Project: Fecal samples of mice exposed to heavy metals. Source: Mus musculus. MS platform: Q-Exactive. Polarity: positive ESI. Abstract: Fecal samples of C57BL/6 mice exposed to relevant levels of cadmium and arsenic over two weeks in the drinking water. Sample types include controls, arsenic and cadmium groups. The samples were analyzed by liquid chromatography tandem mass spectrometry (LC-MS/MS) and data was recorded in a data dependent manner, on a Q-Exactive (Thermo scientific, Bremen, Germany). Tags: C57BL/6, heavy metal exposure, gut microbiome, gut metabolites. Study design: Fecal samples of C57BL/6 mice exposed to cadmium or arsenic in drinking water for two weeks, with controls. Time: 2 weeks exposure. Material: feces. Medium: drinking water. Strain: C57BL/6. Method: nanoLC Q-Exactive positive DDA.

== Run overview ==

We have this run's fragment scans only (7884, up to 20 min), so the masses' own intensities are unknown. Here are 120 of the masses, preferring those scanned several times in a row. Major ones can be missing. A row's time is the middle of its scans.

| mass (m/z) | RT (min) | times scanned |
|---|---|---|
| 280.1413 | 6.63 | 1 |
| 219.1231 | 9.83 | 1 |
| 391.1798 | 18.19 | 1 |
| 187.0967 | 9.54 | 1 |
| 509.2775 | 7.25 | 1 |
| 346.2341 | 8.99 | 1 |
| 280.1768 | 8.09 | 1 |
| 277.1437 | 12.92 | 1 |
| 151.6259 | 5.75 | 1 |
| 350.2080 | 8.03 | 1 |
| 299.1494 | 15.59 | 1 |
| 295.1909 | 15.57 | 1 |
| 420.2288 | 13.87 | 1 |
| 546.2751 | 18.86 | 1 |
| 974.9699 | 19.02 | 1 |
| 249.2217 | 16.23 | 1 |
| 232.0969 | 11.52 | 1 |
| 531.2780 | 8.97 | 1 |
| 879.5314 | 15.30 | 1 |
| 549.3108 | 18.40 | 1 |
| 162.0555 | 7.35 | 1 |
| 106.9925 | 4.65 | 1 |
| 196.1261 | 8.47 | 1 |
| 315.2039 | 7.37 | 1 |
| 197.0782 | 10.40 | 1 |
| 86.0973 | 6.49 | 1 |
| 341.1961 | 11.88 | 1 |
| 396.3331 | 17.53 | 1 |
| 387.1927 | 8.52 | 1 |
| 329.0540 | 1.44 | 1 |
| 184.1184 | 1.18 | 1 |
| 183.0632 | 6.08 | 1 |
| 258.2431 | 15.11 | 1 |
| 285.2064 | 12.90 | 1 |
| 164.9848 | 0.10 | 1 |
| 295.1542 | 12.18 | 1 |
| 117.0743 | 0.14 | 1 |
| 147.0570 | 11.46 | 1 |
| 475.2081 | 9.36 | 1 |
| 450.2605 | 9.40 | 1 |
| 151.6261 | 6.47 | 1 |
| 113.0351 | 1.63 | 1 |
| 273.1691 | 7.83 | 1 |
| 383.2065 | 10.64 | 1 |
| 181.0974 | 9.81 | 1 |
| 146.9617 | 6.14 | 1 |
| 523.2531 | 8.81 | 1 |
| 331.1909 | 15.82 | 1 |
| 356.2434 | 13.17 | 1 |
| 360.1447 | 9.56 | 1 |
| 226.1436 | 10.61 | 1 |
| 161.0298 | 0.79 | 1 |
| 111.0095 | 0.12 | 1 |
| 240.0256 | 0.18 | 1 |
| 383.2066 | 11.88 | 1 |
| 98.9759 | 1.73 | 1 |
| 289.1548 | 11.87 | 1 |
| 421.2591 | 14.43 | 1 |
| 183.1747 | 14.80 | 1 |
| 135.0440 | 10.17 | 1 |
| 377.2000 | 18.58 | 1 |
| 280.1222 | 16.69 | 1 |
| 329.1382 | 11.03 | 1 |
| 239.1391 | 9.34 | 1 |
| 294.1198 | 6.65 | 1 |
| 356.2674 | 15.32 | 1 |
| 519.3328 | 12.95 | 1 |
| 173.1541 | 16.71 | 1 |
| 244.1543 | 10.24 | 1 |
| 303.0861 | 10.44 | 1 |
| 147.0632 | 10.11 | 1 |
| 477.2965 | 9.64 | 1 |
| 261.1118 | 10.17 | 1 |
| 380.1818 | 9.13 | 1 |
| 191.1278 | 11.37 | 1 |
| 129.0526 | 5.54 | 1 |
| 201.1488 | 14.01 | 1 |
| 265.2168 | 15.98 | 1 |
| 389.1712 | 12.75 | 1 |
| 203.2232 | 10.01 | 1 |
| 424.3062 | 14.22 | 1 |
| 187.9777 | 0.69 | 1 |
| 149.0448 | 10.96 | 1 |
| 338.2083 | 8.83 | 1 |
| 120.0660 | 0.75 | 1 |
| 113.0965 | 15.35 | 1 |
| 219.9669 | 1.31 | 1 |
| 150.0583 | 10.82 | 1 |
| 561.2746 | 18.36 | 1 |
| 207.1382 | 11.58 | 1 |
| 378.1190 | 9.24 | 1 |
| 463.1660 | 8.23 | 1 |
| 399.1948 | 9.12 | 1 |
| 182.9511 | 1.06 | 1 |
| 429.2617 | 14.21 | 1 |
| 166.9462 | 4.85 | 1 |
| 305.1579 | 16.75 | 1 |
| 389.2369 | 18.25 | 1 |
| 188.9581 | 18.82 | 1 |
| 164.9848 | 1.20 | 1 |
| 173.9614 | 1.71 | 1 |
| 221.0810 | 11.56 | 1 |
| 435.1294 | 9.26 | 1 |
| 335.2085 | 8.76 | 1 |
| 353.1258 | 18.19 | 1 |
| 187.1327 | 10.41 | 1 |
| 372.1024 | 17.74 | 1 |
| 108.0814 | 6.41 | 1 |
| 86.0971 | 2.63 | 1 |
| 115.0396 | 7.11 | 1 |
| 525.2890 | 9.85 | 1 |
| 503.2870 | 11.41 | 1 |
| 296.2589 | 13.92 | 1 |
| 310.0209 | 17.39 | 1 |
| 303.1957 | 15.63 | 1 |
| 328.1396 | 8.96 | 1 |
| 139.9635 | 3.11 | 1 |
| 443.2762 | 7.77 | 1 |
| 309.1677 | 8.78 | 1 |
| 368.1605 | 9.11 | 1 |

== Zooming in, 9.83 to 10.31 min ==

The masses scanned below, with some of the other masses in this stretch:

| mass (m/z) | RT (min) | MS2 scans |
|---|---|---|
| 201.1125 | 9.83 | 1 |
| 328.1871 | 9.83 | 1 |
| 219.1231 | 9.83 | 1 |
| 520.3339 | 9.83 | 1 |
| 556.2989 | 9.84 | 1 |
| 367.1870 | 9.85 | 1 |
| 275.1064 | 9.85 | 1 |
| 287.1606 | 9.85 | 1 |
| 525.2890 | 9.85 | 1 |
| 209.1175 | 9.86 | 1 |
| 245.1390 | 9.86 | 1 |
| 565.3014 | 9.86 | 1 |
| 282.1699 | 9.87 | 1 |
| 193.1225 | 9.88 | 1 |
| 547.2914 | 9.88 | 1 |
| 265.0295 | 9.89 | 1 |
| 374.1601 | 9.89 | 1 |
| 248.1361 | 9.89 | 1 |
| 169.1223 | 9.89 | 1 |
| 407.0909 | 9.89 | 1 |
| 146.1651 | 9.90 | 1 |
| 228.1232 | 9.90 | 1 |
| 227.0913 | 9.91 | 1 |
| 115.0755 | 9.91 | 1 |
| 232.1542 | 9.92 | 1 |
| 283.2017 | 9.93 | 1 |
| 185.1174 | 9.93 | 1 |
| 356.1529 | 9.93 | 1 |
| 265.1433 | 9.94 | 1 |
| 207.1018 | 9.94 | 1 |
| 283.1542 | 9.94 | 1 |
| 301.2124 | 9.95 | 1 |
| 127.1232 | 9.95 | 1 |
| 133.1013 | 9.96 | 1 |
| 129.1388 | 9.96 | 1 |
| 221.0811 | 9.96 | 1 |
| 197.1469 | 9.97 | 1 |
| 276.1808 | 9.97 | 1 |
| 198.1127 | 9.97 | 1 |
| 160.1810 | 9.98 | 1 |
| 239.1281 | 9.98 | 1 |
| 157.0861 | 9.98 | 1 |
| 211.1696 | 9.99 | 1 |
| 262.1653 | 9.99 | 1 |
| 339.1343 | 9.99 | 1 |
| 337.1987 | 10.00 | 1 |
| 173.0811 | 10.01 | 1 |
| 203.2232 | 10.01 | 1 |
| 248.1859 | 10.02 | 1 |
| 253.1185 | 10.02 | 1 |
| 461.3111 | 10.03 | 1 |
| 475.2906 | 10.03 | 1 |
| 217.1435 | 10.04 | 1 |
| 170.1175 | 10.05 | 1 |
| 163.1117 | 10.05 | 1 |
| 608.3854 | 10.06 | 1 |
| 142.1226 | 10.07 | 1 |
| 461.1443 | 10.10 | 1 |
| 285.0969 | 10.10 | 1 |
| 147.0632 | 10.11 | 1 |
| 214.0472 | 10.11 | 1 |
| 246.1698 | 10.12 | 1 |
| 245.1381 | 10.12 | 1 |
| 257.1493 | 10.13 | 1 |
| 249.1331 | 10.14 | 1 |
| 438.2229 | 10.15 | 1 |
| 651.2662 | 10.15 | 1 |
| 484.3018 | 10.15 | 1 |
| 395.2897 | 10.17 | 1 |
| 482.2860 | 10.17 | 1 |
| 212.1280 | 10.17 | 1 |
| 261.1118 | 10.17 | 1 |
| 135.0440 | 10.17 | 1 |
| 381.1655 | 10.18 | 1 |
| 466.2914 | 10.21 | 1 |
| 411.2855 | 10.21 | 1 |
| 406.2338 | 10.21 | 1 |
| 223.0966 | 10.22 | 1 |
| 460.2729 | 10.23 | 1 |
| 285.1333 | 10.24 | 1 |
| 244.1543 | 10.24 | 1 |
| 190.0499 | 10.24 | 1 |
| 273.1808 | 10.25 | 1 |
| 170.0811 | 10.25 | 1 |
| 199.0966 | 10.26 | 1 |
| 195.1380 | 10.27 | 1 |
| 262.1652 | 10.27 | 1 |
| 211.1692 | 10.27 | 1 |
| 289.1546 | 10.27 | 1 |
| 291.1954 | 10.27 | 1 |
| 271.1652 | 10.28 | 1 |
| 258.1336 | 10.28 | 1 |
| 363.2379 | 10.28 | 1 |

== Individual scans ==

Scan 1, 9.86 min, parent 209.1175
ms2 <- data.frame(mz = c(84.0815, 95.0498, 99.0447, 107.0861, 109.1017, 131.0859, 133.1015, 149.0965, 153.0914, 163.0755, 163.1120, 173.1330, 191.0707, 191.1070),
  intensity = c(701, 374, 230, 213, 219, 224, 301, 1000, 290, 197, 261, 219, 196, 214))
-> Precursor loses H2O to 191.1070, CH2O2 to 163.1120, C2H6O to 163.0755, C2H4O2 to 149.0965. Fragments with one fitting formula: 133.1015 C10H13+, 131.0859 C10H11+, 109.1017 C8H13+, 107.0861 C8H11+, 99.0447 C5H7O2+, 95.0498 C6H7O+, 84.0815 C5H10N+. No formula scored well. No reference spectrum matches.

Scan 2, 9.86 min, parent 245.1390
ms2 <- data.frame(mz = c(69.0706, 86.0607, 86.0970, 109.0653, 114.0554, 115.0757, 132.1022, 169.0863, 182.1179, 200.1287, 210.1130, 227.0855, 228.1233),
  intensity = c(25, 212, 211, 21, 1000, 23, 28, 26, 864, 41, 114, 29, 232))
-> Fragments with one fitting formula: 86.0970 C5H12N+, 86.0607 C4H8NO+. No formula scored well. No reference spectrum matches.

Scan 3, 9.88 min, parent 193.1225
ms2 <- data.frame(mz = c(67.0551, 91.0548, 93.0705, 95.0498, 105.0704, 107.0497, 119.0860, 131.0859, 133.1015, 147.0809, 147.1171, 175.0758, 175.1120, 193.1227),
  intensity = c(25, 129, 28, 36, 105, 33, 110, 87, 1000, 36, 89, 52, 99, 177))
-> Ion formula C12H17O2+; adduct and structure open.
Assigned peaks:
- 91.0548 = C7H7+
- 105.0704 = C8H9+ (loss of C4H8O2)
- 119.0860 = C9H11+ (loss of C3H6O2)
- 131.0859 = C10H11+ (loss of C2H6O2)
- 133.1015 = C10H13+ (loss of C2H4O2)
- 147.1171 = C11H15+ (loss of CH2O2)
- 175.1120 = C12H15O+ (loss of H2O)
- 193.1227 = C12H17O2+ precursor

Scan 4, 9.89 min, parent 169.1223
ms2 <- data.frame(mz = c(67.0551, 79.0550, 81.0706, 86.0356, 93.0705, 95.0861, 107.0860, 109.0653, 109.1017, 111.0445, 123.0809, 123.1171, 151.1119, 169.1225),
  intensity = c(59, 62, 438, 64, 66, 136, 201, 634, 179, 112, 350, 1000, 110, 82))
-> Ion formula C10H17O2+; adduct and structure open.
Assigned peaks:
- 67.0551 = C5H7+
- 79.0550 = C6H7+ (loss of C4H10O2)
- 81.0706 = C6H9+ (loss of C4H8O2)
- 93.0705 = C7H9+ (loss of C3H8O2)
- 95.0861 = C7H11+ (loss of C3H6O2)
- 107.0860 = C8H11+ (loss of C2H6O2)
- 109.0653 = C7H9O+ (loss of C3H8O)
- 109.1017 = C8H13+ (loss of C2H4O2)
- 111.0445 = C6H7O2+ (loss of C4H10)
- 123.0809 = C8H11O+ (loss of C2H6O)
- 123.1171 = C9H15+ (loss of CH2O2)
- 151.1119 = C10H15O+ (loss of H2O)
- 169.1225 = C10H17O2+ precursor

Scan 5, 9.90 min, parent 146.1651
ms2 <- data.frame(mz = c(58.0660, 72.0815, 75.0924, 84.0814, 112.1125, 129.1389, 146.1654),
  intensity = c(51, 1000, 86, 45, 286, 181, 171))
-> [M+H]+ of spermidine (C7H19N3); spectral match. NCCCCNCCCN. Compound class: Organonitrogen compounds.
Assigned peaks:
- 58.0660 = C3H8N+ (loss of C4H12N2)
- 72.0815 = C4H10N+ (loss of C3H10N2)
- 75.0924 = C3H11N2+ (loss of C4H9N)
- 129.1389 = C7H17N2+ (loss of NH3)
- 146.1654 = C7H20N3+ precursor

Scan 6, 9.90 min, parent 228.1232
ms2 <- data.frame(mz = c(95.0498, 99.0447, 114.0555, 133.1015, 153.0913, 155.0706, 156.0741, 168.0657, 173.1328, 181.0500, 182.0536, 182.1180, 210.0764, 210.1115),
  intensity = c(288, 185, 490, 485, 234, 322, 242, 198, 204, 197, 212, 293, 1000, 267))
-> Tentative composition C11H18NO4+.
Assigned peaks:
- 95.0498 = C6H7O+
- 99.0447 = C5H7O2+
- 114.0555 = C5H8NO2+
- 133.1015 = C10H13+ (loss of CH5NO4)
- 153.0913 = C9H13O2+ (loss of C2H5NO2)
- 155.0706 = C8H11O3+ (loss of C3H7NO)
- 168.0657 = C8H10NO3+ (loss of C3H8O)
- 182.1180 = C10H16NO2+ (loss of CH2O2)

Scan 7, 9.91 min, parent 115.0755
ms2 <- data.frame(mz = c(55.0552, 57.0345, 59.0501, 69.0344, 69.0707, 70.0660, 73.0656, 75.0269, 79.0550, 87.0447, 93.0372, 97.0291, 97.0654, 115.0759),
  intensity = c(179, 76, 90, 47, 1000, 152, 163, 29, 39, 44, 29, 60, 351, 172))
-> Precursor loses H2O to 97.0654, C2H2O to 73.0656, CH2O2 to 69.0707, C2H4O2 to 55.0552. Fragments with one fitting formula: 97.0654 C6H9O+, 73.0656 C4H9O+, 70.0660 C4H8N+, 69.0707 C5H9+, 59.0501 C3H7O+, 57.0345 C3H5O+, 55.0552 C4H7+. No formula scored well. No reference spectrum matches.

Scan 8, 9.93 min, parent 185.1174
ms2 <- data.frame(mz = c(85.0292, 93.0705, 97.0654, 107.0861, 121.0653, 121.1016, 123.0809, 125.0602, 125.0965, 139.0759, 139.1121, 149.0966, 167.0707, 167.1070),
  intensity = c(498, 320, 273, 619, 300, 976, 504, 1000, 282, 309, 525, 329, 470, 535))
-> Formula only (level 4): ion C10H17O3+; adduct uncertain.
Assigned peaks:
- 85.0292 = C4H5O2+
- 93.0705 = C7H9+ (loss of C3H8O3)
- 97.0654 = C6H9O+ (loss of C4H8O2)
- 107.0861 = C8H11+ (loss of C2H6O3)
- 121.0653 = C8H9O+
- 121.1016 = C9H13+ (loss of CH2O2 + H2O)
- 123.0809 = C8H11O+ (loss of C2H6O2)
- 125.0602 = C7H9O2+ (loss of C3H8O)
- 125.0965 = C8H13O+ (loss of C2H4O2)
- 139.0759 = C8H11O2+ (loss of C2H6O)
- 139.1121 = C9H15O+ (loss of CH2O2)
- 149.0966 = C10H13O+ (loss of 2 H2O)
- 167.1070 = C10H15O2+ (loss of H2O)

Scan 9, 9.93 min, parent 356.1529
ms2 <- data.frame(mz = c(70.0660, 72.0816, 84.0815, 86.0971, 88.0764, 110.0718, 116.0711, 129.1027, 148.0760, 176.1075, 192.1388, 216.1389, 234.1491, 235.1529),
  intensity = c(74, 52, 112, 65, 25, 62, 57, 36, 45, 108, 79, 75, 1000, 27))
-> Fragments with one fitting formula: 116.0711 C5H10NO2+, 110.0718 C5H8N3+, 86.0971 C5H12N+, 84.0815 C5H10N+, 72.0816 C4H10N+, 70.0660 C4H8N+. Ranked ion formulas (unconfirmed): C17H26NO5S+ 0.45. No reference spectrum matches.

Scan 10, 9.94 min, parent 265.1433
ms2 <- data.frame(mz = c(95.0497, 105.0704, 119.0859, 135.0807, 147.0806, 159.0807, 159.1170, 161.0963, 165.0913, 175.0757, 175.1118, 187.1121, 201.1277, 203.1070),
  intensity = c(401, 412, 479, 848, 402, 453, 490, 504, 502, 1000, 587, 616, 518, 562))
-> Ion formula C15H21O4+; adduct and structure open.
Assigned peaks:
- 95.0497 = C6H7O+
- 105.0704 = C8H9+
- 119.0859 = C9H11+
- 135.0807 = C9H11O+
- 147.0806 = C10H11O+
- 159.0807 = C11H11O+
- 159.1170 = C12H15+
- 161.0963 = C11H13O+
- 165.0913 = C10H13O2+
- 175.0757 = C11H11O2+ (loss of C4H10O2)
- 175.1118 = C12H15O+ (loss of C3H6O3)
- 187.1121 = C13H15O+ (loss of C2H6O3)
- 201.1277 = C14H17O+ (loss of CH2O2 + H2O)
- 203.1070 = C13H15O2+ (loss of C2H6O2)

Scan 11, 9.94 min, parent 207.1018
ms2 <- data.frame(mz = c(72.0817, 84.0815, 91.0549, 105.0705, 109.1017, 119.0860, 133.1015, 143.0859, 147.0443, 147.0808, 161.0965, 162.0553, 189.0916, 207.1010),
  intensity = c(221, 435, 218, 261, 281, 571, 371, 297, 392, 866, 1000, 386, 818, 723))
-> Precursor loses H2O to 189.0916, CH2O2 to 161.0965, C2H4O2 to 147.0808, C2H2O3 to 133.1015. Fragments with one fitting formula: 143.0859 C11H11+, 133.1015 C10H13+, 119.0860 C9H11+, 109.1017 C8H13+, 105.0705 C8H9+, 91.0549 C7H7+, 84.0815 C5H10N+, 72.0817 C4H10N+. No formula scored well. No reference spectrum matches.

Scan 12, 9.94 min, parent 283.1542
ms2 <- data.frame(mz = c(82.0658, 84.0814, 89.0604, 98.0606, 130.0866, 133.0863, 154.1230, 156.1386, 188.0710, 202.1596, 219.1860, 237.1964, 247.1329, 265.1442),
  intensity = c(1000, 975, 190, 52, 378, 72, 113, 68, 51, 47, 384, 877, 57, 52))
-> Fragments with one fitting formula: 98.0606 C5H8NO+, 89.0604 C4H9O2+, 84.0814 C5H10N+, 82.0658 C5H8N+. No formula scored well. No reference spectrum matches.

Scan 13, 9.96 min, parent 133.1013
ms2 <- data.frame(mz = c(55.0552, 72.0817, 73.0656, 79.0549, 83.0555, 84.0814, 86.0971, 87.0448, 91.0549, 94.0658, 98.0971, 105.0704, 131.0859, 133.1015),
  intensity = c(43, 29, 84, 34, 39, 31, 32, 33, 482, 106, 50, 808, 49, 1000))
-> Ion formula C10H13+; adduct and structure open.
Assigned peaks:
- 55.0552 = C4H7+ (loss of C6H6)
- 79.0549 = C6H7+ (loss of C4H6)
- 91.0549 = C7H7+ (loss of C3H6)
- 105.0704 = C8H9+ (loss of C2H4)
- 133.1015 = C10H13+ precursor

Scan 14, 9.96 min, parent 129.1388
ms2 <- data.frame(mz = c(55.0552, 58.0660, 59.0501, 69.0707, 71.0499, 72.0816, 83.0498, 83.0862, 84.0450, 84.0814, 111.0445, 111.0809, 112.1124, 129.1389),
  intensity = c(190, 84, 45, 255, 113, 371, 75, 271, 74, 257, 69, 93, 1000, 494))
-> Appears at about the same time as scan 5, and together they fit one molecule, C7H19N3, as [M+H]+ there and [M+H-NH3]+ here. The ion is then C7H17N2+.
Assigned peaks:
- 55.0552 = C4H7+ (loss of C3H10N2)
- 58.0660 = C3H8N+ (loss of C4H9N)
- 69.0707 = C5H9+ (loss of C2H8N2)
- 72.0816 = C4H10N+ (loss of C3H7N)
- 83.0862 = C6H11+ (loss of CH6N2)
- 84.0814 = C5H10N+ (loss of C2H7N)
- 112.1124 = C7H14N+ (loss of NH3)
- 129.1389 = C7H17N2+ precursor

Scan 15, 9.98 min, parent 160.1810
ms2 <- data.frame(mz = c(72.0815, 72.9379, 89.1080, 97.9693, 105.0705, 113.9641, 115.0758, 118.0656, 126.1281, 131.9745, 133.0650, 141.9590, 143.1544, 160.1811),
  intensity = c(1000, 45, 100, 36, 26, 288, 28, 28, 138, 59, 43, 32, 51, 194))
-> Ion formula C8H22N3+; adduct and structure open. Likely class: Organonitrogen compounds.
Assigned peaks:
- 72.0815 = C4H10N+ (loss of C4H12N2)
- 89.1080 = C4H13N2+ (loss of C4H9N)
- 143.1544 = C8H19N2+ (loss of NH3)
- 160.1811 = C8H22N3+ precursor

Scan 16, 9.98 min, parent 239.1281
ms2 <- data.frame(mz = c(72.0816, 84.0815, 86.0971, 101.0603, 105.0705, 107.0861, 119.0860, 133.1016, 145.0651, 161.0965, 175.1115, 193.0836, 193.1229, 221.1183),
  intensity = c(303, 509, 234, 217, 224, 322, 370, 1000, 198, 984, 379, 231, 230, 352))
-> Precursor loses H2O to 221.1183, CH2O2 to 193.1229, CH2O2 + H2O to 175.1115, C5H8O4 to 107.0861. Fragments with one fitting formula: 133.1016 C10H13+, 119.0860 C9H11+, 107.0861 C8H11+, 105.0705 C8H9+, 101.0603 C5H9O2+, 86.0971 C5H12N+, 84.0815 C5H10N+, 72.0816 C4H10N+. No formula scored well. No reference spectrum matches.

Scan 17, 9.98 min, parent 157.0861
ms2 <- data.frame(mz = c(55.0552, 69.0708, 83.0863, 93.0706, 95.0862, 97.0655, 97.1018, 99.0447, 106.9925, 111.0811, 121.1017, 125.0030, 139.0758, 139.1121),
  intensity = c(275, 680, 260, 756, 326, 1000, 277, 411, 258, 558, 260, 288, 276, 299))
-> Ion formula C8H13O3+; adduct and structure open.
Assigned peaks:
- 55.0552 = C4H7+
- 69.0708 = C5H9+ (loss of C3H4O3)
- 83.0863 = C6H11+ (loss of C2H2O3)
- 93.0706 = C7H9+ (loss of CH2O2 + H2O)
- 95.0862 = C7H11+ (loss of CH2O3)
- 97.0655 = C6H9O+ (loss of C2H4O2)
- 99.0447 = C5H7O2+ (loss of C3H6O)
- 111.0811 = C7H11O+ (loss of CH2O2)
- 139.0758 = C8H11O2+ (loss of H2O)

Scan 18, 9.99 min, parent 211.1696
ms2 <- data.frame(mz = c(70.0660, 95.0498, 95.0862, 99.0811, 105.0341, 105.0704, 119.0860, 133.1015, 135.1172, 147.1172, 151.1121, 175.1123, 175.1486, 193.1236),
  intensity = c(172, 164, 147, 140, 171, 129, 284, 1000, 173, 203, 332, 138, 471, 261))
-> Precursor loses 2 H2O to 175.1486. Fragments with one fitting formula: 135.1172 C10H15+, 99.0811 C6H11O+, 95.0862 C7H11+, 95.0498 C6H7O+. No formula scored well. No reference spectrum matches.

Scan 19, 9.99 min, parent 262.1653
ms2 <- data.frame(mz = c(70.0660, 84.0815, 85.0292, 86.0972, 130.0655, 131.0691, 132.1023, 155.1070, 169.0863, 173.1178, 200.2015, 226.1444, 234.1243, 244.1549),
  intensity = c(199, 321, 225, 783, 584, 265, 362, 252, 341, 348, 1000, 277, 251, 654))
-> Tentative composition C12H24NO5+.
Assigned peaks:
- 70.0660 = C4H8N+
- 84.0815 = C5H10N+
- 85.0292 = C4H5O2+
- 86.0972 = C5H12N+
- 130.0655 = C9H8N+
- 132.1023 = C6H14NO2+
- 155.1070 = C9H15O2+
- 169.0863 = C9H13O3+
- 173.1178 = C9H17O3+ (loss of C3H7NO2)
- 226.1444 = C12H20NO3+ (loss of 2 H2O)
- 244.1549 = C12H22NO4+ (loss of H2O)

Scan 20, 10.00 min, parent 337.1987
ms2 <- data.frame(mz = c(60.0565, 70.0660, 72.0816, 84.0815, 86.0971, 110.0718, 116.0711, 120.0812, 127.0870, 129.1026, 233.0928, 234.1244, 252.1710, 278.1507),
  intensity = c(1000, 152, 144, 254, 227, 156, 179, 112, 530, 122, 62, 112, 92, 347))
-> Fragments with one fitting formula: 120.0812 C8H10N+, 116.0711 C5H10NO2+, 110.0718 C5H8N3+, 86.0971 C5H12N+, 84.0815 C5H10N+, 72.0816 C4H10N+, 70.0660 C4H8N+. Ranked ion formulas (unconfirmed): C15H25N6O3+ 0.17; C15H33N2O2S2+ 0.10. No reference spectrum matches.

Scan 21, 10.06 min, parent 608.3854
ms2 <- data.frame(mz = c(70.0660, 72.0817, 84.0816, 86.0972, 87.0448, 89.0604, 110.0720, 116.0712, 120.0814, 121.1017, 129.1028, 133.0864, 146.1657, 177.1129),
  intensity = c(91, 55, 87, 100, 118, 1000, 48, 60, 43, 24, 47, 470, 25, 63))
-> [M+NH4]+ of C26H54O14, probably HO-PEG13-OH, OCCOCCOCCOCCOCCOCCOCCOCCOCCOCCOCCOCCOCCO. Likely class: Organooxygen compounds.
Assigned peaks:
- 87.0448 = C4H7O2+
- 89.0604 = C4H9O2+
- 133.0864 = C6H13O3+
- 177.1129 = C8H17O4+
Candidates for C26H54O14 [M+NH4]+, with the chance of each:
- 83% HO-PEG13-OH, OCCOCCOCCOCCOCCOCCOCCOCCOCCOCCOCCOCCOCCO
- 17% other

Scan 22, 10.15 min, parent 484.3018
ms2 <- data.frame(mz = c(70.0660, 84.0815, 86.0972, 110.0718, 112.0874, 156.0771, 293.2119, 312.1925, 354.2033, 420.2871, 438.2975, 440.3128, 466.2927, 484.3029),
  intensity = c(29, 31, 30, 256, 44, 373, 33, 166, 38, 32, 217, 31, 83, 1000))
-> Tentative composition C24H42N3O7+. Another ion of the same compound would help confirm this.
Assigned peaks:
- 70.0660 = C4H8N+
- 84.0815 = C5H10N+
- 86.0972 = C5H12N+
- 110.0718 = C5H8N3+
- 112.0874 = C5H10N3+
- 156.0771 = C6H10N3O2+
- 293.2119 = C18H29O3+
- 312.1925 = C15H26N3O4+
- 354.2033 = C17H28N3O5+
- 420.2871 = C23H38N3O4+ (loss of CH2O2 + H2O)
- 438.2975 = C23H40N3O5+ (loss of CH2O2)
- 440.3128 = C23H42N3O5+ (loss of CO2)
- 466.2927 = C24H40N3O6+ (loss of H2O)
- 484.3029 = C24H42N3O7+ precursor

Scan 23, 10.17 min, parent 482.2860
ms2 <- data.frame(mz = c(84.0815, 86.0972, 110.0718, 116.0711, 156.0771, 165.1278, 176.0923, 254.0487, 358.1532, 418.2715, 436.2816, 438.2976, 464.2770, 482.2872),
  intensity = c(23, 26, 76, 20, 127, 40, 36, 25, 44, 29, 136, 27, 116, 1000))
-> Ion formula C24H40N3O7+; adduct and structure open.
Assigned peaks:
- 84.0815 = C5H10N+
- 86.0972 = C5H12N+
- 110.0718 = C5H8N3+
- 116.0711 = C5H10NO2+
- 156.0771 = C6H10N3O2+
- 165.1278 = C11H17O+
- 176.0923 = C7H14NO4+
- 418.2715 = C23H36N3O4+ (loss of CH2O2 + H2O)
- 436.2816 = C23H38N3O5+ (loss of CH2O2)
- 438.2976 = C23H40N3O5+ (loss of CO2)
- 464.2770 = C24H38N3O6+ (loss of H2O)
- 482.2872 = C24H40N3O7+ precursor

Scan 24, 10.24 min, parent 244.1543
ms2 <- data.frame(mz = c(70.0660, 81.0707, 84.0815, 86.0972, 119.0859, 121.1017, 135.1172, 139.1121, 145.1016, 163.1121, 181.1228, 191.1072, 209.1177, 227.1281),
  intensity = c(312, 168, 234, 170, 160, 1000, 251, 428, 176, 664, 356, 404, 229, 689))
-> Ion formula C12H22NO4+; adduct and structure open.
Assigned peaks:
- 70.0660 = C4H8N+
- 81.0707 = C6H9+
- 84.0815 = C5H10N+
- 86.0972 = C5H12N+
- 119.0859 = C9H11+
- 121.1017 = C9H13+
- 135.1172 = C10H15+
- 139.1121 = C9H15O+
- 145.1016 = C11H13+
- 163.1121 = C11H15O+
- 181.1228 = C11H17O2+ (loss of CH5NO2)
- 191.1072 = C12H15O2+ (loss of 2 H2O + NH3)
- 209.1177 = C12H17O3+ (loss of H2O + NH3)
- 227.1281 = C12H19O4+ (loss of NH3)

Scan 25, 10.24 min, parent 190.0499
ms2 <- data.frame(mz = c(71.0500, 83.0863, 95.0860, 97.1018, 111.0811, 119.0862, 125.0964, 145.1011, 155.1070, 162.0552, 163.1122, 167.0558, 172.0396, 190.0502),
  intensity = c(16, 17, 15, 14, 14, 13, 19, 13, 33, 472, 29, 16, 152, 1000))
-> C10H8NO3+; most likely C10H7NO3 as [M+H]+. No structure assigned.
Assigned peaks:
- 162.0552 = C9H8NO2+ (loss of CO)
- 172.0396 = C10H6NO2+ (loss of H2O)
- 190.0502 = C10H8NO3+ precursor
Candidates for C10H7NO3 [M+H]+, with the chance of each:
- 12% (4-oxo-1H-quinolin-2-yl) formate, O=COc1cc(=O)c2ccccc2[nH]1
- 8% 8-hydroxy-2-quinolinecarboxylic acid, O=C(O)c1ccc2cccc(O)c2n1
- 80% other

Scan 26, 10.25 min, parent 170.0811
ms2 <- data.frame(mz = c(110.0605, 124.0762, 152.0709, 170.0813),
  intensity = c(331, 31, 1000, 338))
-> C8H12NO3+; most likely C8H11NO3 as [M+H]+. No structure assigned.
Assigned peaks:
- 110.0605 = C6H8NO+ (loss of C2H4O2)
- 152.0709 = C8H10NO2+ (loss of H2O)
- 170.0813 = C8H12NO3+ precursor

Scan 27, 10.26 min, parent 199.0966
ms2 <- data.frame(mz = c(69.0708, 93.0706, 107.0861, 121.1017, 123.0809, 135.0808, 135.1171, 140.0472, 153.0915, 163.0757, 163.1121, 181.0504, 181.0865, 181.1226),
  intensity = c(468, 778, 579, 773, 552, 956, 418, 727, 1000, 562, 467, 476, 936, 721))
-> C10H15O4+; most likely C10H14O4 as [M+H]+. No structure assigned.
Assigned peaks:
- 69.0708 = C5H9+
- 93.0706 = C7H9+
- 107.0861 = C8H11+ (loss of C2H4O4)
- 121.1017 = C9H13+ (loss of CH2O4)
- 123.0809 = C8H11O+ (loss of C2H4O3)
- 135.0808 = C9H11O+ (loss of CH2O2 + H2O)
- 140.0472 = C7H8O3+•
- 153.0915 = C9H13O2+ (loss of CH2O2)
- 163.0757 = C10H11O2+ (loss of 2 H2O)
- 181.0865 = C10H13O3+ (loss of H2O)

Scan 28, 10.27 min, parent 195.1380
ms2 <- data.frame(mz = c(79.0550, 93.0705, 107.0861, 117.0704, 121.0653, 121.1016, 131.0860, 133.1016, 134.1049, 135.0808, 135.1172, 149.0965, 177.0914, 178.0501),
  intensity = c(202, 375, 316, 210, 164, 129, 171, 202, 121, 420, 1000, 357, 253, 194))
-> Ion formula C12H19O2+; adduct and structure open.
Assigned peaks:
- 79.0550 = C6H7+
- 93.0705 = C7H9+
- 107.0861 = C8H11+ (loss of C4H8O2)
- 117.0704 = C9H9+
- 121.0653 = C8H9O+ (loss of C4H10O)
- 121.1016 = C9H13+ (loss of C3H6O2)
- 131.0860 = C10H11+
- 133.1016 = C10H13+ (loss of C2H6O2)
- 135.0808 = C9H11O+ (loss of C3H8O)
- 135.1172 = C10H15+ (loss of C2H4O2)
- 149.0965 = C10H13O+ (loss of C2H6O)

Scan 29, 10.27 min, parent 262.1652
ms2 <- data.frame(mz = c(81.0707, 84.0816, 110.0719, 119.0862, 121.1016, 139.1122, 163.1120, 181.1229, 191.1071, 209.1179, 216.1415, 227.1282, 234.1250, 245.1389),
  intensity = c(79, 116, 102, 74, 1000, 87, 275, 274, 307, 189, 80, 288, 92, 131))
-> Ion formula C12H24NO5+; adduct and structure open.
Assigned peaks:
- 81.0707 = C6H9+
- 119.0862 = C9H11+
- 121.1016 = C9H13+
- 139.1122 = C9H15O+
- 163.1120 = C11H15O+
- 181.1229 = C11H17O2+
- 191.1071 = C12H15O2+
- 209.1179 = C12H17O3+ (loss of 2 H2O + NH3)
- 227.1282 = C12H19O4+ (loss of H2O + NH3)
- 245.1389 = C12H21O5+ (loss of NH3)

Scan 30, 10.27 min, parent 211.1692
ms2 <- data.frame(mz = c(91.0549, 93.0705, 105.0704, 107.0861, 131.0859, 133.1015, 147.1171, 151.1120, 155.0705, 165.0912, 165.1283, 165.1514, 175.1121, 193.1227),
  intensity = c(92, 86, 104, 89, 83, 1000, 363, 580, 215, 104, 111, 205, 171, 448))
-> C13H23O2+; most likely C13H22O2 as [M+H]+. No structure assigned.
Assigned peaks:
- 91.0549 = C7H7+
- 93.0705 = C7H9+
- 105.0704 = C8H9+
- 107.0861 = C8H11+
- 131.0859 = C10H11+
- 133.1015 = C10H13+
- 147.1171 = C11H15+
- 151.1120 = C10H15O+ (loss of C3H8O)
- 165.1283 = C11H17O+ (loss of C2H6O)
Candidates for C13H22O2 [M+H]+, with the chance of each:
- 6% Allyl cyclohexanebutyrate, C=CCOC(=O)CCCC1CCCCC1
- 5% [(2E,5Z)-undeca-2,5-dienyl] acetate, CCCCCC=CCC=CCOC(C)=O
- 4% Neryl propionate, CCC(=O)OCC=C(C)CCC=C(C)C
- 85% other

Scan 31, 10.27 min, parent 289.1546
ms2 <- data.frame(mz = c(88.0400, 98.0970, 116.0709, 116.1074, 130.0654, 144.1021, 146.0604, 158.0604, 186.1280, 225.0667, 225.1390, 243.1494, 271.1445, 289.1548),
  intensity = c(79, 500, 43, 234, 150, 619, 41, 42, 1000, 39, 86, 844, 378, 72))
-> C16H21N2O3+; most likely C16H20N2O3 as [M+H]+. No structure assigned.
Assigned peaks:
- 88.0400 = C3H6NO2+
- 98.0970 = C6H12N+
- 116.0709 = C5H10NO2+
- 116.1074 = C6H14NO+
- 130.0654 = C9H8N+
- 144.1021 = C7H14NO2+
- 146.0604 = C9H8NO+
- 158.0604 = C10H8NO+
- 186.1280 = C13H16N+
- 225.1390 = C15H17N2+ (loss of CH2O2 + H2O)
- 243.1494 = C15H19N2O+ (loss of CH2O2)
- 271.1445 = C16H19N2O2+ (loss of H2O)
- 289.1548 = C16H21N2O3+ precursor
Candidates for C16H20N2O3 [M+H]+, with the chance of each:
- 15% CCC(C)C(NCC(=O)c1c[nH]c2ccccc12)C(=O)O (in silico)
- 85% other

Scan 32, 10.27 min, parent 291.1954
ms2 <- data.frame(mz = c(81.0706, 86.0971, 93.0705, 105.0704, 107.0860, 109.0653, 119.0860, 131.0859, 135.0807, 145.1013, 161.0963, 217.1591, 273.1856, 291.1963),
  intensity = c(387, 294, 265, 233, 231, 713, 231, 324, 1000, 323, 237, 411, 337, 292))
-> Formula only (level 4): ion C18H27O3+; adduct uncertain.
Assigned peaks:
- 81.0706 = C6H9+
- 93.0705 = C7H9+
- 105.0704 = C8H9+
- 107.0860 = C8H11+
- 109.0653 = C7H9O+
- 119.0860 = C9H11+
- 131.0859 = C10H11+
- 135.0807 = C9H11O+
- 145.1013 = C11H13+
- 161.0963 = C11H13O+
- 217.1591 = C15H21O+ (loss of C3H6O2)
- 273.1856 = C18H25O2+ (loss of H2O)
- 291.1963 = C18H27O3+ precursor

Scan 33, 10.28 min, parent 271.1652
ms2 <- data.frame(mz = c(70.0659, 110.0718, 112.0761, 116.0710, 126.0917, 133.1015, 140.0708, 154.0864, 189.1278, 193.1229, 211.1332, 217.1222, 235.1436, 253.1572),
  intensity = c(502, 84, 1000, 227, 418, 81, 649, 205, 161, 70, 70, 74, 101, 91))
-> C13H23N2O4+; most likely C13H22N2O4 as [M+H]+. No structure assigned. Likely class: Carboxylic acids and derivatives.
Assigned peaks:
- 70.0659 = C4H8N+
- 112.0761 = C6H10NO+
- 116.0710 = C5H10NO2+
- 126.0917 = C7H12NO+
- 133.1015 = C10H13+
- 140.0708 = C7H10NO2+
- 154.0864 = C8H12NO2+
- 193.1229 = C12H17O2+ (loss of CH6N2O2)
- 211.1332 = C12H19O3+ (loss of CH4N2O)
- 253.1572 = C13H21N2O3+ (loss of H2O)

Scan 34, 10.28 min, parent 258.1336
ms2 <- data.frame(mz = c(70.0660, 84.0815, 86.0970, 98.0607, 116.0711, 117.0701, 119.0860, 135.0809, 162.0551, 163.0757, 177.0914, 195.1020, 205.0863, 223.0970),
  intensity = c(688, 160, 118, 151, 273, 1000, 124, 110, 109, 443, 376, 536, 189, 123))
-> Ion formula C12H20NO5+; adduct and structure open.
Assigned peaks:
- 117.0701 = C9H9+
- 119.0860 = C9H11+
- 135.0809 = C9H11O+
- 162.0551 = C9H8NO2+
- 163.0757 = C10H11O2+
- 177.0914 = C11H13O2+
- 195.1020 = C11H15O3+ (loss of CH5NO2)
- 205.0863 = C12H13O3+ (loss of 2 H2O + NH3)
- 223.0970 = C12H15O4+ (loss of H2O + NH3)

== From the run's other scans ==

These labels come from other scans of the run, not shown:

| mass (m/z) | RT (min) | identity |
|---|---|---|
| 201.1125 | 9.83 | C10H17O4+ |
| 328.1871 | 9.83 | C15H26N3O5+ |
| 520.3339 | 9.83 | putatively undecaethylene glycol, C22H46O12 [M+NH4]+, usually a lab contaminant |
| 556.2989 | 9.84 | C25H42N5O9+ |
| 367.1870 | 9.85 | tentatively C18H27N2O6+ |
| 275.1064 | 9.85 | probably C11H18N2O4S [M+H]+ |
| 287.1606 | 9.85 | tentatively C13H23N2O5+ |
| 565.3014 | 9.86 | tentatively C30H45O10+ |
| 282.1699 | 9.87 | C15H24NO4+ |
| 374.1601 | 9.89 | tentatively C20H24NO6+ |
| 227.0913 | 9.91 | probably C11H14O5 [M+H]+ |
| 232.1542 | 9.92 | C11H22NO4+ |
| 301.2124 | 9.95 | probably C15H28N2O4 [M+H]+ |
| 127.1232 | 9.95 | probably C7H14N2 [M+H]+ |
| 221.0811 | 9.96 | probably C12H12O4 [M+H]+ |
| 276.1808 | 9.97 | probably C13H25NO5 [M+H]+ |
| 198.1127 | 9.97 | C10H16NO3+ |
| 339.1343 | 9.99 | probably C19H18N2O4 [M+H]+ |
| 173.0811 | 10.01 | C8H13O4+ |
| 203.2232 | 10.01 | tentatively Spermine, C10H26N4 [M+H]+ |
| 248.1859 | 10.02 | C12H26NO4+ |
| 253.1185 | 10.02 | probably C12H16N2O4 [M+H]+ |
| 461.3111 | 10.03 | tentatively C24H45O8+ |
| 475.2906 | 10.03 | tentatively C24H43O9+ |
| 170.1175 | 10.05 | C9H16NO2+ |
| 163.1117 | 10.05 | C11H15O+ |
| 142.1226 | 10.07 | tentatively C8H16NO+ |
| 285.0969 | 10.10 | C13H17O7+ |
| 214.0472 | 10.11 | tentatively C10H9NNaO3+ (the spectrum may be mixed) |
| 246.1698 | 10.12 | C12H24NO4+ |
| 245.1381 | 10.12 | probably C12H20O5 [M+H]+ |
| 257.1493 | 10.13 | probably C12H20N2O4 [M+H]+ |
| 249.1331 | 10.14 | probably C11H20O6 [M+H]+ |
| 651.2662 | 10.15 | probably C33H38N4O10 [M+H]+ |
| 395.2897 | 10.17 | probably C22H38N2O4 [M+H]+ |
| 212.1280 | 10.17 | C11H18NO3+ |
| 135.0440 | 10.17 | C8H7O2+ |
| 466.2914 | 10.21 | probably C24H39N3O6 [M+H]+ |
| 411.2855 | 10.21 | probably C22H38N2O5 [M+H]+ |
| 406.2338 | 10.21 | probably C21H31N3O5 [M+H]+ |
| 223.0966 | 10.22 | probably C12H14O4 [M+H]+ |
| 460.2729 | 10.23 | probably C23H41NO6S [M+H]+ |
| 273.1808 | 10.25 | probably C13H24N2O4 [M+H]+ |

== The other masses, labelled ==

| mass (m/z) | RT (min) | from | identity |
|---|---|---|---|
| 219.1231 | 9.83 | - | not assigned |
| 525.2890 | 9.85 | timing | probably [M+Na]+ of the molecule that gives 520.3339 (putatively undecaethylene glycol), usually a lab contaminant |
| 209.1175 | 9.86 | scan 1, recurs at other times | not assigned (perhaps background, or a peak's tail) |
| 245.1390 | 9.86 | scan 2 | not assigned |
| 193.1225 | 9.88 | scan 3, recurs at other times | C12H17O2+ (perhaps background, or a peak's tail) |
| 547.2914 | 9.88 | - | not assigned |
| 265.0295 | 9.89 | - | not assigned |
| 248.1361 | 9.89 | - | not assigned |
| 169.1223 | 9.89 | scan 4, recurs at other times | C10H17O2+ (perhaps background, or a peak's tail) |
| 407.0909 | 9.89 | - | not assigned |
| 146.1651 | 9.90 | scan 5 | putatively spermidine, C7H19N3 [M+H]+ |
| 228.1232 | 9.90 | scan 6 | tentatively C11H18NO4+ |
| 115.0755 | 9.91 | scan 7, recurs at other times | not assigned (perhaps background, or a peak's tail) |
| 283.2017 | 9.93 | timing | probably [M+H-H2O]+ of the molecule that gives 301.2124 (C15H28N2O4) |
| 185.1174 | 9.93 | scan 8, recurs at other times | C10H17O3+ (perhaps background, or a peak's tail) |
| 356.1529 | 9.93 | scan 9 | not assigned |
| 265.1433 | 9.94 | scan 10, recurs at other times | C15H21O4+ (perhaps background, or a peak's tail) |
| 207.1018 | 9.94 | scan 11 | not assigned |
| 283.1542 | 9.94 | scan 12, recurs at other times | not assigned (perhaps background, or a peak's tail) |
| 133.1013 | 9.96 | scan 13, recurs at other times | C10H13+ (perhaps background, or a peak's tail) |
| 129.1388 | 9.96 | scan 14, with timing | probably [M+H-NH3]+ of the molecule that gives 146.1651 (putatively spermidine) |
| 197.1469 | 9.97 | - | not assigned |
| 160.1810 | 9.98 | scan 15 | C8H22N3+ |
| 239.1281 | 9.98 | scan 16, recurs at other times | not assigned (perhaps background, or a peak's tail) |
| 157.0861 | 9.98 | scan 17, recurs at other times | C8H13O3+ (perhaps background, or a peak's tail) |
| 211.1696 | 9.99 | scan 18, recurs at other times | not assigned (perhaps background, or a peak's tail) |
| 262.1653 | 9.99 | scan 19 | tentatively C12H24NO5+ |
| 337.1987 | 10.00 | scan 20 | not assigned |
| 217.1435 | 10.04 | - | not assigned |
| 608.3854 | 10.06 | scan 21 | likely HO-PEG13-OH, C26H54O14 [M+NH4]+, usually a lab contaminant |
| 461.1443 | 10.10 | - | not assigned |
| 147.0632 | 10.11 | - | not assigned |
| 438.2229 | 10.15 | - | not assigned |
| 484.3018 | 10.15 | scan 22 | tentatively C24H42N3O7+ |
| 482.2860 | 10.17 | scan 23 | C24H40N3O7+ |
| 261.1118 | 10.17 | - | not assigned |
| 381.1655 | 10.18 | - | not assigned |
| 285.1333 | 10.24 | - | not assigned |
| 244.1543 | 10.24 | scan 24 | C12H22NO4+ |
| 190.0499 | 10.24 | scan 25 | probably C10H7NO3 [M+H]+ |
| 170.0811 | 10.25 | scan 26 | probably C8H11NO3 [M+H]+ |
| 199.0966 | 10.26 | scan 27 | probably C10H14O4 [M+H]+ |
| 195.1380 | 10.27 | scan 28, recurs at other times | C12H19O2+ (perhaps background, or a peak's tail) |
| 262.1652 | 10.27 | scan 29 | C12H24NO5+ |
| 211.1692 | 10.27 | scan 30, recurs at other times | probably C13H22O2 [M+H]+ (perhaps background, or a peak's tail) |
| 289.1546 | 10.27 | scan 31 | probably C16H20N2O3 [M+H]+ |
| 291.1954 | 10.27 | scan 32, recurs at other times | C18H27O3+ (perhaps background, or a peak's tail) |
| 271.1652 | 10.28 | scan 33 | probably C13H22N2O4 [M+H]+ |
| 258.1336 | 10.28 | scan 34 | C12H20NO5+ |
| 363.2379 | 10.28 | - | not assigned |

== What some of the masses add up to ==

- At 9.83 min, 2 masses probably come from one molecule, putatively undecaethylene glycol (C22H46O12), usually a lab contaminant: 520.3339 [M+NH4]+ and 525.2890 [M+Na]+.
- At 9.90 min, 2 masses probably come from one molecule, putatively spermidine (C7H19N3): 146.1651 [M+H]+ and 129.1388 [M+H-NH3]+.
- At 9.95 min, 2 masses probably come from one molecule, C15H28N2O4: 301.2124 [M+H]+ and 283.2017 [M+H-H2O]+.